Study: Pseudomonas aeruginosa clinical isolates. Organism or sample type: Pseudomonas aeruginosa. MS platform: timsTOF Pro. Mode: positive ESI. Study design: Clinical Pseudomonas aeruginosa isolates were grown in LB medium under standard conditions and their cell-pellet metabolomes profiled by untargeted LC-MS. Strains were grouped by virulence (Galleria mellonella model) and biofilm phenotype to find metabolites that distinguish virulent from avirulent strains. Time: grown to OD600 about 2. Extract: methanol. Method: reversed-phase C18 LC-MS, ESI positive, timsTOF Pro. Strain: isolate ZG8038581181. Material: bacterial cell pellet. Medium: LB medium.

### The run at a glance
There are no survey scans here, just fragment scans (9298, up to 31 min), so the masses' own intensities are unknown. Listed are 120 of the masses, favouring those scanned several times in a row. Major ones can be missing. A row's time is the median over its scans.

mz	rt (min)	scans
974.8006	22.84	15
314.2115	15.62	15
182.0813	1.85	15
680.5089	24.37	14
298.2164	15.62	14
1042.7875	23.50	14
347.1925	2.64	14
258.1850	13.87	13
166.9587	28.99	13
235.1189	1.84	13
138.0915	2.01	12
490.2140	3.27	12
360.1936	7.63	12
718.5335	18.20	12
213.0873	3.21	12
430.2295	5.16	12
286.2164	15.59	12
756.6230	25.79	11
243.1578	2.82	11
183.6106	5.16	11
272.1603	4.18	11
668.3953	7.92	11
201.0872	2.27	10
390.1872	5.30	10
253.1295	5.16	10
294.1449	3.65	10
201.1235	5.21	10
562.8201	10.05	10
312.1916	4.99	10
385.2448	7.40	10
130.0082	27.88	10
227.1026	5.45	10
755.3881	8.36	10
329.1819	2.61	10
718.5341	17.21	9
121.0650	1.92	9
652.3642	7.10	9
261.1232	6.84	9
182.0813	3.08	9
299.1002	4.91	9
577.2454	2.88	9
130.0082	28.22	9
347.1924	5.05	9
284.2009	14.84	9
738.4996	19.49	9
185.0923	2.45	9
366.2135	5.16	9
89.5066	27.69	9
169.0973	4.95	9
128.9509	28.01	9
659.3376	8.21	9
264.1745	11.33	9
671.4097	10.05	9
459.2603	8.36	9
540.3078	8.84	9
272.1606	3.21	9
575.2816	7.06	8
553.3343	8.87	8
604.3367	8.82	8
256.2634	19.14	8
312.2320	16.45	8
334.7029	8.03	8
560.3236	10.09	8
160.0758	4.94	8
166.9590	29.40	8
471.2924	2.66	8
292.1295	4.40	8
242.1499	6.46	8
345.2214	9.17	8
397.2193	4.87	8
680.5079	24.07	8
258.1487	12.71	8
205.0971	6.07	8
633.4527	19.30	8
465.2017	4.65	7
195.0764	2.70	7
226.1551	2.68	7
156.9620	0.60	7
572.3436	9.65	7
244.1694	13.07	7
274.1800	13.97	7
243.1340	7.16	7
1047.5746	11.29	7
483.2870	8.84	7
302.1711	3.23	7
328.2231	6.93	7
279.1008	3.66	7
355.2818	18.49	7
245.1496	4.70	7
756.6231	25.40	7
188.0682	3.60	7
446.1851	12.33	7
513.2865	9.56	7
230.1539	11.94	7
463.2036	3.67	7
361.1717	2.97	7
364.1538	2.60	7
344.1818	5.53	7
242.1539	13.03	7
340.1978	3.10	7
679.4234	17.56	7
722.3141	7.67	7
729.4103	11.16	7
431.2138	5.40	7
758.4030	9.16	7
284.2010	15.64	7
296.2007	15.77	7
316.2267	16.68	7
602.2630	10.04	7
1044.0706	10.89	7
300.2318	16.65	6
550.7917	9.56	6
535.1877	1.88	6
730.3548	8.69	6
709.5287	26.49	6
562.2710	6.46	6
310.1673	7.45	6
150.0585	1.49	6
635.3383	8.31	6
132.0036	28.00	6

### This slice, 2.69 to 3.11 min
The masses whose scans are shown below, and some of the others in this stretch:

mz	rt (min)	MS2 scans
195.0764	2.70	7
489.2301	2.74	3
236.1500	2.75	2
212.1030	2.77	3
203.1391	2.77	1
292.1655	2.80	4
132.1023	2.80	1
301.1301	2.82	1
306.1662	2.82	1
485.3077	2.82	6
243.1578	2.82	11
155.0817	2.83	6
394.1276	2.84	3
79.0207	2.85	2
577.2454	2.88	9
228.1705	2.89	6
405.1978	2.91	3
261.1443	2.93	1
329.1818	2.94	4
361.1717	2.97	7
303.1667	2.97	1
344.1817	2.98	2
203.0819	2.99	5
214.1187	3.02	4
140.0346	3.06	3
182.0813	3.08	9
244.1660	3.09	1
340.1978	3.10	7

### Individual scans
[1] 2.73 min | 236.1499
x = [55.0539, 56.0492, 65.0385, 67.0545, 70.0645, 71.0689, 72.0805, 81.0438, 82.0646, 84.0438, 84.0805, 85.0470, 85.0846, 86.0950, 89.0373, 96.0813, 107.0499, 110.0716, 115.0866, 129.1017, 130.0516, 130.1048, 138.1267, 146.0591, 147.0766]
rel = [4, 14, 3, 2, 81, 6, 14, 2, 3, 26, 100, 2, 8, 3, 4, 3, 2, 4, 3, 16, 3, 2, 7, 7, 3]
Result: Tentative composition C11H18N5O+. This ion alone may not settle the call. (p = 0.69).
Fragment ions:
m/z 129.1017 C6H13N2O+
m/z 84.0805 C5H10N+
m/z 84.0438 C4H6NO+
m/z 72.0805 C4H10N+
m/z 70.0645 C4H8N+
m/z 56.0492 C3H6N+

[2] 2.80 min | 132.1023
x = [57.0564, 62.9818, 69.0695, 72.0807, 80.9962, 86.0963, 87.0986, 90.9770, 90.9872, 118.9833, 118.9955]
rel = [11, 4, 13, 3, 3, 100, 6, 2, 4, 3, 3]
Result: Ion C6H14NO2+, likely [M+H]+ of C6H13NO2; structure open. This scan alone may not settle the call. (p = 0.72).
Fragment ions:
m/z 86.0963 C5H12N+ loss of CH2O2
m/z 69.0695 C5H9+ loss of CH5NO2
Ranked candidates for C6H13NO2 [M+H]+:
Leucine, CC(C)CC(N)C(=O)O (0.20)
Isoleucine, CCC(C)C(N)C(=O)O (0.05)
something else (0.75)

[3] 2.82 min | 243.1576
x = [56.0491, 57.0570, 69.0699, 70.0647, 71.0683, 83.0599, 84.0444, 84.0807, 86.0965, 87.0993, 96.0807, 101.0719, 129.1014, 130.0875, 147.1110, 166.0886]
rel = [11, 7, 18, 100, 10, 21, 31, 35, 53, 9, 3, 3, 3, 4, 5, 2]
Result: Fragments with one fitting formula: 86.0965 C5H12N+, 84.0807 C5H10N+, 83.0599 C4H7N2+, 70.0647 C4H8N+, 69.0699 C5H9+, 56.0491 C3H6N+. Commonly read as 86.0965 (leucine or isoleucine immonium), 84.0807 (lysine or pipecolate immonium), 70.0647 (proline immonium), though other structures fit. Formula: undetermined. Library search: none.

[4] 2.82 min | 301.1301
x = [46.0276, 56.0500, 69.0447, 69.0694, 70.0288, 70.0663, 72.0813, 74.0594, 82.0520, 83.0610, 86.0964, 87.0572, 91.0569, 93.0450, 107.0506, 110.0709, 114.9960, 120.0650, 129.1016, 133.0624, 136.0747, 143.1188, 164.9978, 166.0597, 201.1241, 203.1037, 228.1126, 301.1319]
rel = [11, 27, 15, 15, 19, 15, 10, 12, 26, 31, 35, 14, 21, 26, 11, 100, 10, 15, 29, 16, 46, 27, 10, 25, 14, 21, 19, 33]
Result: Ion C15H17N4O3+, likely [M+H]+ of C15H16N4O3; structure open. This scan alone may not settle the call. (p = 0.71).
Fragment ions:
m/z 301.1319 C15H17N4O3+ precursor
m/z 228.1126 C13H14N3O+ loss of C2H3NO2
m/z 136.0747 C6H8N4+•
m/z 120.0650 C4H10NO3+
m/z 110.0709 C5H8N3+
m/z 93.0450 C5H5N2+
m/z 86.0964 C5H12N+
m/z 83.0610 C4H7N2+
m/z 74.0594 C3H8NO+
m/z 72.0813 C4H10N+
m/z 70.0288 C3H4NO+
m/z 69.0694 C5H9+
m/z 69.0447 C3H5N2+
m/z 56.0500 C3H6N+

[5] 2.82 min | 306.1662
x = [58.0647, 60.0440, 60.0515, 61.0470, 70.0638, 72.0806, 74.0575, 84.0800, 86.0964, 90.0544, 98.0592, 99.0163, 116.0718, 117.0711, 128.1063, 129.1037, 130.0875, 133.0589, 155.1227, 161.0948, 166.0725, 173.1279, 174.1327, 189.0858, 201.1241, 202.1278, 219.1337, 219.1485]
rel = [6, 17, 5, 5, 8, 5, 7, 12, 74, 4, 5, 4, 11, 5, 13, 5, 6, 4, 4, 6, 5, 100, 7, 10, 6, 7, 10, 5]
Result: Ion C12H24N3O6+, likely [M+H]+ of C12H23N3O6; structure open. (p = 0.92). Likely class: Polypeptides.
Fragment ions:
m/z 219.1337 C9H19N2O4+ loss of C3H5NO2
m/z 201.1241 C9H17N2O3+
m/z 173.1279 C8H17N2O2+
m/z 128.1063 C7H14NO+
m/z 98.0592 C5H8NO+
m/z 90.0544 C3H8NO2+
m/z 86.0964 C5H12N+
m/z 84.0800 C5H10N+
m/z 72.0806 C4H10N+
m/z 60.0440 C2H6NO+
m/z 58.0647 C3H8N+
Ranked candidates for C12H23N3O6 [M+H]+:
Ser-Leu-Ser, CC(C)CC(NC(=O)C(N)CO)C(=O)NC(CO)C(=O)O (0.16)
Ser-Ile-Ser, CCC(C)C(NC(=O)C(N)CO)C(=O)NC(CO)C(=O)O (0.04)
something else (0.80)

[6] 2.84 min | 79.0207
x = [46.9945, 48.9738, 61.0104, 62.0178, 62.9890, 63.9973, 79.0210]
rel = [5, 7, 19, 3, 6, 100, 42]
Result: [M+H]+ of C2H6OS, probably Dimethyl sulfoxide, C[S+](C)[O-]. (p = 0.78).
Fragment ions:
m/z 79.0210 C2H7OS+ precursor
m/z 62.9890 CH3OS+ loss of CH4
m/z 61.0104 C2H5S+ loss of H2O
m/z 48.9738 HOS+ loss of C2H6
m/z 46.9945 CH3S+ loss of CH4O
Ranked candidates for C2H6OS [M+H]+:
Dimethyl sulfoxide, C[S+](C)[O-] (0.78)
something else (0.22)

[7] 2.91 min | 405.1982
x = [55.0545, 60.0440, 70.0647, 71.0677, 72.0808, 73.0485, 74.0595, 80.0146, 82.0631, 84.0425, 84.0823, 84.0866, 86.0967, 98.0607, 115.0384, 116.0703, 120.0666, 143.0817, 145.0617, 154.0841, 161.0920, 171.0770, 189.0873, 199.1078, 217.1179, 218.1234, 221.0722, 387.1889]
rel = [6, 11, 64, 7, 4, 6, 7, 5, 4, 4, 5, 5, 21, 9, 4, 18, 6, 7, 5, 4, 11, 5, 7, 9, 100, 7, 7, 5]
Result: Ion C16H29N4O8+, likely [M+H]+ of C16H28N4O8; structure open. (p = 0.95). Likely class: Polypeptides.
Fragment ions:
m/z 387.1889 C16H27N4O7+ loss of H2O
m/z 217.1179 C9H17N2O4+
m/z 199.1078 C9H15N2O3+
m/z 189.0873 C7H13N2O4+
m/z 171.0770 C7H11N2O3+
m/z 161.0920 C6H13N2O3+
m/z 145.0617 C5H9N2O3+
m/z 143.0817 C6H11N2O2+
m/z 120.0666 C4H10NO3+
m/z 116.0703 C5H10NO2+
m/z 115.0384 C5H7O3+
m/z 98.0607 C5H8NO+
m/z 86.0967 C5H12N+
m/z 74.0595 C3H8NO+
m/z 72.0808 C4H10N+
m/z 70.0647 C4H8N+
m/z 60.0440 C2H6NO+
m/z 55.0545 C4H7+
Ranked candidates for C16H28N4O8 [M+H]+:
CC(O)C(NC(=O)C1CCCN1C(=O)C(NC(=O)C(N)CO)C(C)O)C(=O)O (in silico) (0.18)
something else (0.82)

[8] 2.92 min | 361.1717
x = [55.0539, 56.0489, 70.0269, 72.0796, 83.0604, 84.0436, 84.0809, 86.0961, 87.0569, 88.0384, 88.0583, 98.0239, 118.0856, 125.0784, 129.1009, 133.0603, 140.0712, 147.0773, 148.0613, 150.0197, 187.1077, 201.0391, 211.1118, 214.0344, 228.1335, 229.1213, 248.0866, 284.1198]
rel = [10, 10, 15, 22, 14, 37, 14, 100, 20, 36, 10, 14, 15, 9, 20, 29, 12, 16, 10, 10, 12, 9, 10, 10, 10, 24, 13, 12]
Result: Ion C14H25N4O7+, likely [M+H]+ of C14H24N4O7; structure open. (p = 0.94).
Fragment ions:
m/z 229.1213 C13H15N3O+•
m/z 228.1335 C10H18N3O3+
m/z 214.0344 C8H8NO6+
m/z 201.0391 C8H9O6+
m/z 187.1077 C8H15N2O3+
m/z 150.0197 C7H4NO3+
m/z 148.0613 C5H10NO4+
m/z 147.0773 C5H11N2O3+
m/z 140.0712 C7H10NO2+
m/z 133.0603 C4H9N2O3+
m/z 118.0856 C5H12NO2+
m/z 98.0239 C4H4NO2+
m/z 86.0961 C5H12N+
m/z 84.0809 C5H10N+
m/z 84.0436 C4H6NO+
m/z 83.0604 C4H7N2+
m/z 56.0489 C3H6N+
m/z 55.0539 C4H7+

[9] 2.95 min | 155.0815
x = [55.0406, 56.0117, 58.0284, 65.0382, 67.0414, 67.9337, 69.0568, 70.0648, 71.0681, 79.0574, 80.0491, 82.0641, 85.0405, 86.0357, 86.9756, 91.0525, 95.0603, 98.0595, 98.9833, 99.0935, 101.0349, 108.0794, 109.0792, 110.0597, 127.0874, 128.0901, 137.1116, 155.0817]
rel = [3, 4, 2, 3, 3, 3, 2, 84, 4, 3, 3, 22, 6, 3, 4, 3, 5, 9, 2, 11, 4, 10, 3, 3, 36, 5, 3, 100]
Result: The ion is C7H11N2O2+. (p = 1.00). Likely class: Carboxylic acids and derivatives. May be an in-source fragment.
Fragment ions:
m/z 155.0817 C7H11N2O2+ precursor
m/z 127.0874 C6H11N2O+ loss of CO
m/z 101.0349 C3H5N2O2+ loss of C4H6
m/z 98.0595 C5H8NO+ loss of C2H3NO
m/z 95.0603 C5H7N2+ loss of C2H4O2
m/z 85.0405 C3H5N2O+ loss of C4H6O
m/z 70.0648 C4H8N+ loss of C3H3NO2

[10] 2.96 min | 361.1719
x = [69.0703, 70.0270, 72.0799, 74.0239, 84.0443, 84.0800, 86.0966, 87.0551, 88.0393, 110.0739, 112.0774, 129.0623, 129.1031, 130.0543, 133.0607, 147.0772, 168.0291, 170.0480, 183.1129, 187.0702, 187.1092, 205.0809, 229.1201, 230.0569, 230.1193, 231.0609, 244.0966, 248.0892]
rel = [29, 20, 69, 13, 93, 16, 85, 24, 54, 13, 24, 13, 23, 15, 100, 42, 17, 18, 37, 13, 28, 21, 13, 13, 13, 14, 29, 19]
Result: Ion C14H25N4O7+, likely [M+H]+ of C14H24N4O7; structure open. (p = 0.94).
Fragment ions:
m/z 244.0966 C12H12N4O2+•
m/z 231.0609 C8H11N2O6+
m/z 230.0569 C11H8N3O3+
m/z 183.1129 C9H15N2O2+
m/z 170.0480 C10H6N2O+•
m/z 168.0291 C7H6NO4+
m/z 147.0772 C5H11N2O3+
m/z 133.0607 C4H9N2O3+
m/z 129.1031 C6H13N2O+
m/z 88.0393 C3H6NO2+
m/z 87.0551 C3H7N2O+
m/z 86.0966 C5H12N+
m/z 84.0800 C5H10N+
m/z 84.0443 C4H6NO+
m/z 74.0239 C2H4NO2+
m/z 72.0799 C4H10N+
m/z 69.0703 C5H9+

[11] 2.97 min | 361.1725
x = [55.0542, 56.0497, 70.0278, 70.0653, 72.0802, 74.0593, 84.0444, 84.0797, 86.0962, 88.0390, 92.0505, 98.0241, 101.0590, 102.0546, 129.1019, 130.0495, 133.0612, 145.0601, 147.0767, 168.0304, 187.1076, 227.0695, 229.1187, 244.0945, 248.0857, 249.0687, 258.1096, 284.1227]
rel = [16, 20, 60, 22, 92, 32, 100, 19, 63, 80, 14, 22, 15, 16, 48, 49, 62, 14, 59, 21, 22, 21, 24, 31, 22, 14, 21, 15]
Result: Ion C14H25N4O7+, likely [M+H]+ of C14H24N4O7; structure open. (p = 0.93).
Fragment ions:
m/z 244.0945 C11H16O6+•
m/z 229.1187 C10H17N2O4+
m/z 227.0695 C12H9N3O2+•
m/z 187.1076 C8H15N2O3+
m/z 147.0767 C5H11N2O3+
m/z 145.0601 C5H9N2O3+
m/z 133.0612 C4H9N2O3+
m/z 130.0495 C5H8NO3+
m/z 129.1019 C6H13N2O+
m/z 102.0546 C4H8NO2+
m/z 101.0590 C5H9O2+
m/z 98.0241 C4H4NO2+
m/z 92.0505 C6H6N+
m/z 88.0390 C3H6NO2+
m/z 86.0962 C5H12N+
m/z 84.0444 C4H6NO+
m/z 74.0593 C3H8NO+
m/z 72.0802 C4H10N+
m/z 70.0653 C4H8N+
m/z 56.0497 C3H6N+
m/z 55.0542 C4H7+

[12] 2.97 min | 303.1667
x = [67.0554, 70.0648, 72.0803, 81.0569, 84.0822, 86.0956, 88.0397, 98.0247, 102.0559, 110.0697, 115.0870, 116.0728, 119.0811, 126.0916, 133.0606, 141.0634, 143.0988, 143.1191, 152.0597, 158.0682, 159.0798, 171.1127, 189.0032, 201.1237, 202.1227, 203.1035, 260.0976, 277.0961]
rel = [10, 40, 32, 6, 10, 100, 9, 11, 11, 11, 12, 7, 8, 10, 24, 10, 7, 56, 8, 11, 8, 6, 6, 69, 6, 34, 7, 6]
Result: Ion C12H23N4O5+, likely [M+H]+ of C12H22N4O5; structure open. (p = 0.94). Likely class: Polypeptides.
Fragment ions:
m/z 203.1035 C8H15N2O4+
m/z 201.1237 C9H17N2O3+
m/z 171.1127 C8H15N2O2+
m/z 133.0606 C4H9N2O3+
m/z 126.0916 C7H12NO+
m/z 119.0811 C4H11N2O2+
m/z 115.0870 C5H11N2O+
m/z 102.0559 C4H8NO2+
m/z 98.0247 C4H4NO2+
m/z 88.0397 C3H6NO2+
m/z 86.0956 C5H12N+
m/z 72.0803 C4H10N+
m/z 70.0648 C4H8N+
Ranked candidates for C12H22N4O5 [M+H]+:
Gly-Leu-Asn, CC(C)CC(NC(=O)CN)C(=O)NC(CC(N)=O)C(=O)O (0.10)
something else (0.90)

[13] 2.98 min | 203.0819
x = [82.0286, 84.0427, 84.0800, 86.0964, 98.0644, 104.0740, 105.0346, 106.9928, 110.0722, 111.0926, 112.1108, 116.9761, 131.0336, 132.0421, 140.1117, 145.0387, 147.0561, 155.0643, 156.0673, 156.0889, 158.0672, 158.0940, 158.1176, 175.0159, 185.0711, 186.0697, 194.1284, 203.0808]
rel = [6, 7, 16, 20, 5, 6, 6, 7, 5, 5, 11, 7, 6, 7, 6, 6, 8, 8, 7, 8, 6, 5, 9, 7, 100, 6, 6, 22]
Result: Ion C11H11N2O2+, likely [M+H]+ of C11H10N2O2; structure open. (p = 0.90).
Fragment ions:
m/z 203.0808 C11H11N2O2+ precursor
m/z 185.0711 C11H9N2O+ loss of H2O
m/z 147.0561 C8H7N2O+ loss of C3H4O
m/z 82.0286 C4H4NO+
Ranked candidates for C11H10N2O2 [M+H]+:
Vasicinone, O=c1c2ccccc2nc2n1CCC2O (0.11)
5-(4-methyl-3-pyridinyl)-1H-pyrrole-2-carboxylic acid, Cc1ccncc1-c1ccc(C(=O)O)[nH]1 (0.06)
something else (0.83)

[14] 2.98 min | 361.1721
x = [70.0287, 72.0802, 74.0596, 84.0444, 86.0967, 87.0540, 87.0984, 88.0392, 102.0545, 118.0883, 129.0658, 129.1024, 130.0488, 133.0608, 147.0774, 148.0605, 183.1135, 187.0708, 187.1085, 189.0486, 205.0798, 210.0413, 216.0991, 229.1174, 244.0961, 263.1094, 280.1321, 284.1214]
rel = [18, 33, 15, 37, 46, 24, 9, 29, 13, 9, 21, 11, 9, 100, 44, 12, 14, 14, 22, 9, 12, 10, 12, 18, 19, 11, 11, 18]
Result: Ion C14H25N4O7+, likely [M+H]+ of C14H24N4O7; structure open. (p = 0.95).
Fragment ions:
m/z 244.0961 C12H12N4O2+•
m/z 187.1085 C8H15N2O3+
m/z 187.0708 C7H11N2O4+
m/z 183.1135 C9H15N2O2+
m/z 148.0605 C5H10NO4+
m/z 147.0774 C5H11N2O3+
m/z 133.0608 C4H9N2O3+
m/z 129.1024 C6H13N2O+
m/z 129.0658 C5H9N2O2+
m/z 102.0545 C4H8NO2+
m/z 88.0392 C3H6NO2+
m/z 86.0967 C5H12N+
m/z 84.0444 C4H6NO+
m/z 74.0596 C3H8NO+
m/z 72.0802 C4H10N+
m/z 70.0287 C3H4NO+

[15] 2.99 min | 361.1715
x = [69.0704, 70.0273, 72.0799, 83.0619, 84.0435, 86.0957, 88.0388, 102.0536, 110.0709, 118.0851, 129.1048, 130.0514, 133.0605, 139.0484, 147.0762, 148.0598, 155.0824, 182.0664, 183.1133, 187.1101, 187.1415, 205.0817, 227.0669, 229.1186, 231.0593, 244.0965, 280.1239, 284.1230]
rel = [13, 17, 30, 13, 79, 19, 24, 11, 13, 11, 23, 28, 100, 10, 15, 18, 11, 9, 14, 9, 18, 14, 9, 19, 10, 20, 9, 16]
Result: Ion C14H25N4O7+, likely [M+H]+ of C14H24N4O7; structure open. (p = 0.94).
Fragment ions:
m/z 244.0965 C12H12N4O2+•
m/z 229.1186 C10H17N2O4+
m/z 227.0669 C9H11N2O5+
m/z 205.0817 C7H13N2O5+
m/z 183.1133 C9H15N2O2+
m/z 182.0664 C5H12NO6+
m/z 155.0824 C7H11N2O2+
m/z 148.0598 C5H10NO4+
m/z 147.0762 C5H11N2O3+
m/z 133.0605 C4H9N2O3+
m/z 110.0709 C5H8N3+
m/z 88.0388 C3H6NO2+
m/z 86.0957 C5H12N+
m/z 84.0435 C4H6NO+
m/z 72.0799 C4H10N+
m/z 69.0704 C5H9+

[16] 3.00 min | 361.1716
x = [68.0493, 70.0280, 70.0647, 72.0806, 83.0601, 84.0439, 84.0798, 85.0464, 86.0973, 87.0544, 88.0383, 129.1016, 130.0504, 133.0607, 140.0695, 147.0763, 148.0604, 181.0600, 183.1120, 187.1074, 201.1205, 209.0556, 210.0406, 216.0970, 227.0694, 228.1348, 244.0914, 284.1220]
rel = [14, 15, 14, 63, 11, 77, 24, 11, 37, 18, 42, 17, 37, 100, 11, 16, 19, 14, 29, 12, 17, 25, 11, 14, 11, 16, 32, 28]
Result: Ion C14H25N4O7+, likely [M+H]+ of C14H24N4O7; structure open. (p = 0.94).
Fragment ions:
m/z 228.1348 C10H18N3O3+
m/z 227.0694 C12H9N3O2+•
m/z 187.1074 C8H15N2O3+
m/z 183.1120 C9H15N2O2+
m/z 181.0600 C8H9N2O3+
m/z 148.0604 C5H10NO4+
m/z 147.0763 C5H11N2O3+
m/z 140.0695 C5H8N4O+•
m/z 133.0607 C4H9N2O3+
m/z 130.0504 C5H8NO3+
m/z 129.1016 C6H13N2O+
m/z 87.0544 C3H7N2O+
m/z 86.0973 C5H12N+
m/z 84.0798 C5H10N+
m/z 84.0439 C4H6NO+
m/z 83.0601 C4H7N2+
m/z 72.0806 C4H10N+
m/z 70.0647 C4H8N+
m/z 70.0280 C3H4NO+
m/z 68.0493 C4H6N+

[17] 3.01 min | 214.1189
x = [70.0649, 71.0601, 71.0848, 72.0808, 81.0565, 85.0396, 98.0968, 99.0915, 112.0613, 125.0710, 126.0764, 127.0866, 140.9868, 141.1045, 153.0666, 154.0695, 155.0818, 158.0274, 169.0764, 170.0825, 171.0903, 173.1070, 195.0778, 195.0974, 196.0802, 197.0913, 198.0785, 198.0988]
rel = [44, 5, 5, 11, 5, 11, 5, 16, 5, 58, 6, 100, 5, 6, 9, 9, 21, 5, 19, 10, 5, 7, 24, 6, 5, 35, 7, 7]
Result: The ion is C9H16N3O3+. (p = 0.99).
Fragment ions:
m/z 197.0913 C9H13N2O3+ loss of NH3
m/z 155.0818 C7H11N2O2+ loss of C2H5NO
m/z 153.0666 C7H9N2O2+ loss of C2H7NO
m/z 127.0866 C6H11N2O+ loss of C3H5NO2
m/z 125.0710 C6H9N2O+ loss of C3H7NO2
m/z 99.0915 C5H11N2+
m/z 98.0968 C6H12N+
m/z 85.0396 C3H5N2O+
m/z 72.0808 C4H10N+
m/z 71.0848 C5H11+
m/z 71.0601 C3H7N2+
m/z 70.0649 C4H8N+
Ranked candidates for C9H15N3O3 [M+H]+:
2-[(2S,5S)-3,6-dioxo-5-propan-2-ylpiperazin-2-yl]acetamide, CC(C)C1NC(=O)C(CC(N)=O)NC1=O (in silico) (0.16)
3-amino-4-[(2S)-2-formylpyrrolidin-1-yl]-4-oxobutanamide, NC(=O)CC(N)C(=O)N1CCCC1C=O (0.11)
something else (0.73)

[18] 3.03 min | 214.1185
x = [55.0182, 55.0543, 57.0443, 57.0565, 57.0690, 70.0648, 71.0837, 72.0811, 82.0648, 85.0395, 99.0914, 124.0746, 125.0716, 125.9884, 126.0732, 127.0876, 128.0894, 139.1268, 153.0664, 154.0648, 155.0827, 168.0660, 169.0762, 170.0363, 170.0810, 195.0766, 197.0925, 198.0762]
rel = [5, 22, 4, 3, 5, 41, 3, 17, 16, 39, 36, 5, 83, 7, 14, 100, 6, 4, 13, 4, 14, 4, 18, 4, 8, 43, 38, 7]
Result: The ion is C9H16N3O3+. (p = 0.99).
Fragment ions:
m/z 197.0925 C9H13N2O3+ loss of NH3
m/z 168.0660 C8H10NO3+ loss of CH6N2
m/z 153.0664 C7H9N2O2+ loss of C2H7NO
m/z 127.0876 C6H11N2O+ loss of C3H5NO2
m/z 125.0716 C6H9N2O+ loss of C3H7NO2
m/z 99.0914 C5H11N2+
m/z 85.0395 C3H5N2O+
m/z 82.0648 C5H8N+
m/z 72.0811 C4H10N+
m/z 70.0648 C4H8N+
m/z 57.0690 C4H9+
m/z 57.0443 C2H5N2+
m/z 55.0543 C4H7+
m/z 55.0182 C3H3O+
Ranked candidates for C9H15N3O3 [M+H]+:
2-[(2S,5S)-3,6-dioxo-5-propan-2-ylpiperazin-2-yl]acetamide, CC(C)C1NC(=O)C(CC(N)=O)NC1=O (in silico) (0.16)
3-amino-4-[(2S)-2-formylpyrrolidin-1-yl]-4-oxobutanamide, NC(=O)CC(N)C(=O)N1CCCC1C=O (0.11)
something else (0.73)

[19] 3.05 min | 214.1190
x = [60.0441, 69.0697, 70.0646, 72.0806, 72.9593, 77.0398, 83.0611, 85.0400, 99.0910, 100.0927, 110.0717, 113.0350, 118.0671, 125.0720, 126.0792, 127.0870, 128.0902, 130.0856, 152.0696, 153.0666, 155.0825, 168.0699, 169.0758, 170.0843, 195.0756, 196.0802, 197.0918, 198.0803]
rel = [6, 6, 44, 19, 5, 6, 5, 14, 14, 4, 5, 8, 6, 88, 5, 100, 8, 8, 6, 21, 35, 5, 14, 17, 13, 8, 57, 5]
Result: The ion is C9H16N3O3+. (p = 0.99).
Fragment ions:
m/z 197.0918 C9H13N2O3+ loss of NH3
m/z 155.0825 C7H11N2O2+ loss of C2H5NO
m/z 153.0666 C7H9N2O2+ loss of C2H7NO
m/z 130.0856 C6H12NO2+ loss of C3H4N2O
m/z 127.0870 C6H11N2O+ loss of C3H5NO2
m/z 125.0720 C6H9N2O+ loss of C3H7NO2
m/z 113.0350 C4H5N2O2+
m/z 110.0717 C5H8N3+
m/z 99.0910 C5H11N2+
m/z 85.0400 C3H5N2O+
m/z 83.0611 C4H7N2+
m/z 72.0806 C4H10N+
m/z 70.0646 C4H8N+
m/z 69.0697 C5H9+
m/z 60.0441 C2H6NO+
Ranked candidates for C9H15N3O3 [M+H]+:
2-[(2S,5S)-3,6-dioxo-5-propan-2-ylpiperazin-2-yl]acetamide, CC(C)C1NC(=O)C(CC(N)=O)NC1=O (in silico) (0.16)
3-amino-4-[(2S)-2-formylpyrrolidin-1-yl]-4-oxobutanamide, NC(=O)CC(N)C(=O)N1CCCC1C=O (0.11)
something else (0.73)

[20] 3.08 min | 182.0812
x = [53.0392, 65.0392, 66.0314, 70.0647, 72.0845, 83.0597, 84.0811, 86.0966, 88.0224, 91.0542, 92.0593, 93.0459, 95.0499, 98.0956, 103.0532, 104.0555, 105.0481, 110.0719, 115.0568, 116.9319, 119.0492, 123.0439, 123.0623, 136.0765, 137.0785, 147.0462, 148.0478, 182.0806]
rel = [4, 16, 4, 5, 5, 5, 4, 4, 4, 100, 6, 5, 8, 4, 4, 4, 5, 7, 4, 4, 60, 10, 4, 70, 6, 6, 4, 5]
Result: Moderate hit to Tyrosine, NC(Cc1ccc(O)cc1)C(=O)O; C9H11NO3 as [M+H]+. The formula is firmer than the structure. Could also be 3-Hydroxyphenylalanine (NC(Cc1cccc(O)c1)C(=O)O). (Organic acids and derivatives / Carboxylic acids and derivatives).
Fragment ions:
m/z 182.0806 C9H12NO3+ precursor
m/z 136.0765 C8H10NO+ loss of CH2O2
m/z 123.0439 C7H7O2+ loss of C2H5NO
m/z 119.0492 C8H7O+ loss of CH5NO2
m/z 95.0499 C6H7O+ loss of C3H5NO2
m/z 91.0542 C7H7+ loss of C2H5NO3
m/z 65.0392 C5H5+

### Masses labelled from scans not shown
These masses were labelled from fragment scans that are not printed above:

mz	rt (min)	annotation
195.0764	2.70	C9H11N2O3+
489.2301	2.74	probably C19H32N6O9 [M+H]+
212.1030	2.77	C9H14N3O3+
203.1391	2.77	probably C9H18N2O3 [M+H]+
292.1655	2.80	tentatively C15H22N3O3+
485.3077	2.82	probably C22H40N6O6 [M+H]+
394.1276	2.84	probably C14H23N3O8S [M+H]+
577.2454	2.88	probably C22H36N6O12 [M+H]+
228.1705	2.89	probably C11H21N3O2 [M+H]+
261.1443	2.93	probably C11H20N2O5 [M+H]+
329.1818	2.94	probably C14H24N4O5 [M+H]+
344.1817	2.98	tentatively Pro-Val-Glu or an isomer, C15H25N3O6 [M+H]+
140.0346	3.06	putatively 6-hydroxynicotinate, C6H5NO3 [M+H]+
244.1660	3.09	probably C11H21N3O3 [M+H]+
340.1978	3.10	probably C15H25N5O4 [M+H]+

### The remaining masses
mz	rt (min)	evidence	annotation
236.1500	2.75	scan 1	tentatively C11H18N5O+
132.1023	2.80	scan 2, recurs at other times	probably C6H13NO2 [M+H]+ (perhaps background, or a peak's tail)
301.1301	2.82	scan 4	probably C15H16N4O3 [M+H]+
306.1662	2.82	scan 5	probably C12H23N3O6 [M+H]+
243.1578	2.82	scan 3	unknown
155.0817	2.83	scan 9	C7H11N2O2+
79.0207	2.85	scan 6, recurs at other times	likely Dimethyl sulfoxide, C2H6OS [M+H]+, usually a lab contaminant (perhaps background, or a peak's tail)
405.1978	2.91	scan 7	probably C16H28N4O8 [M+H]+
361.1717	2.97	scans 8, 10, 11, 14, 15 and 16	probably C14H24N4O7 [M+H]+
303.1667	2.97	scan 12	probably C12H22N4O5 [M+H]+
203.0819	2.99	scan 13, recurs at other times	probably C11H10N2O2 [M+H]+ (perhaps background, or a peak's tail)
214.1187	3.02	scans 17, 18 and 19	C9H16N3O3+
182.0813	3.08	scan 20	tentatively Tyrosine or an isomer, C9H11NO3 [M+H]+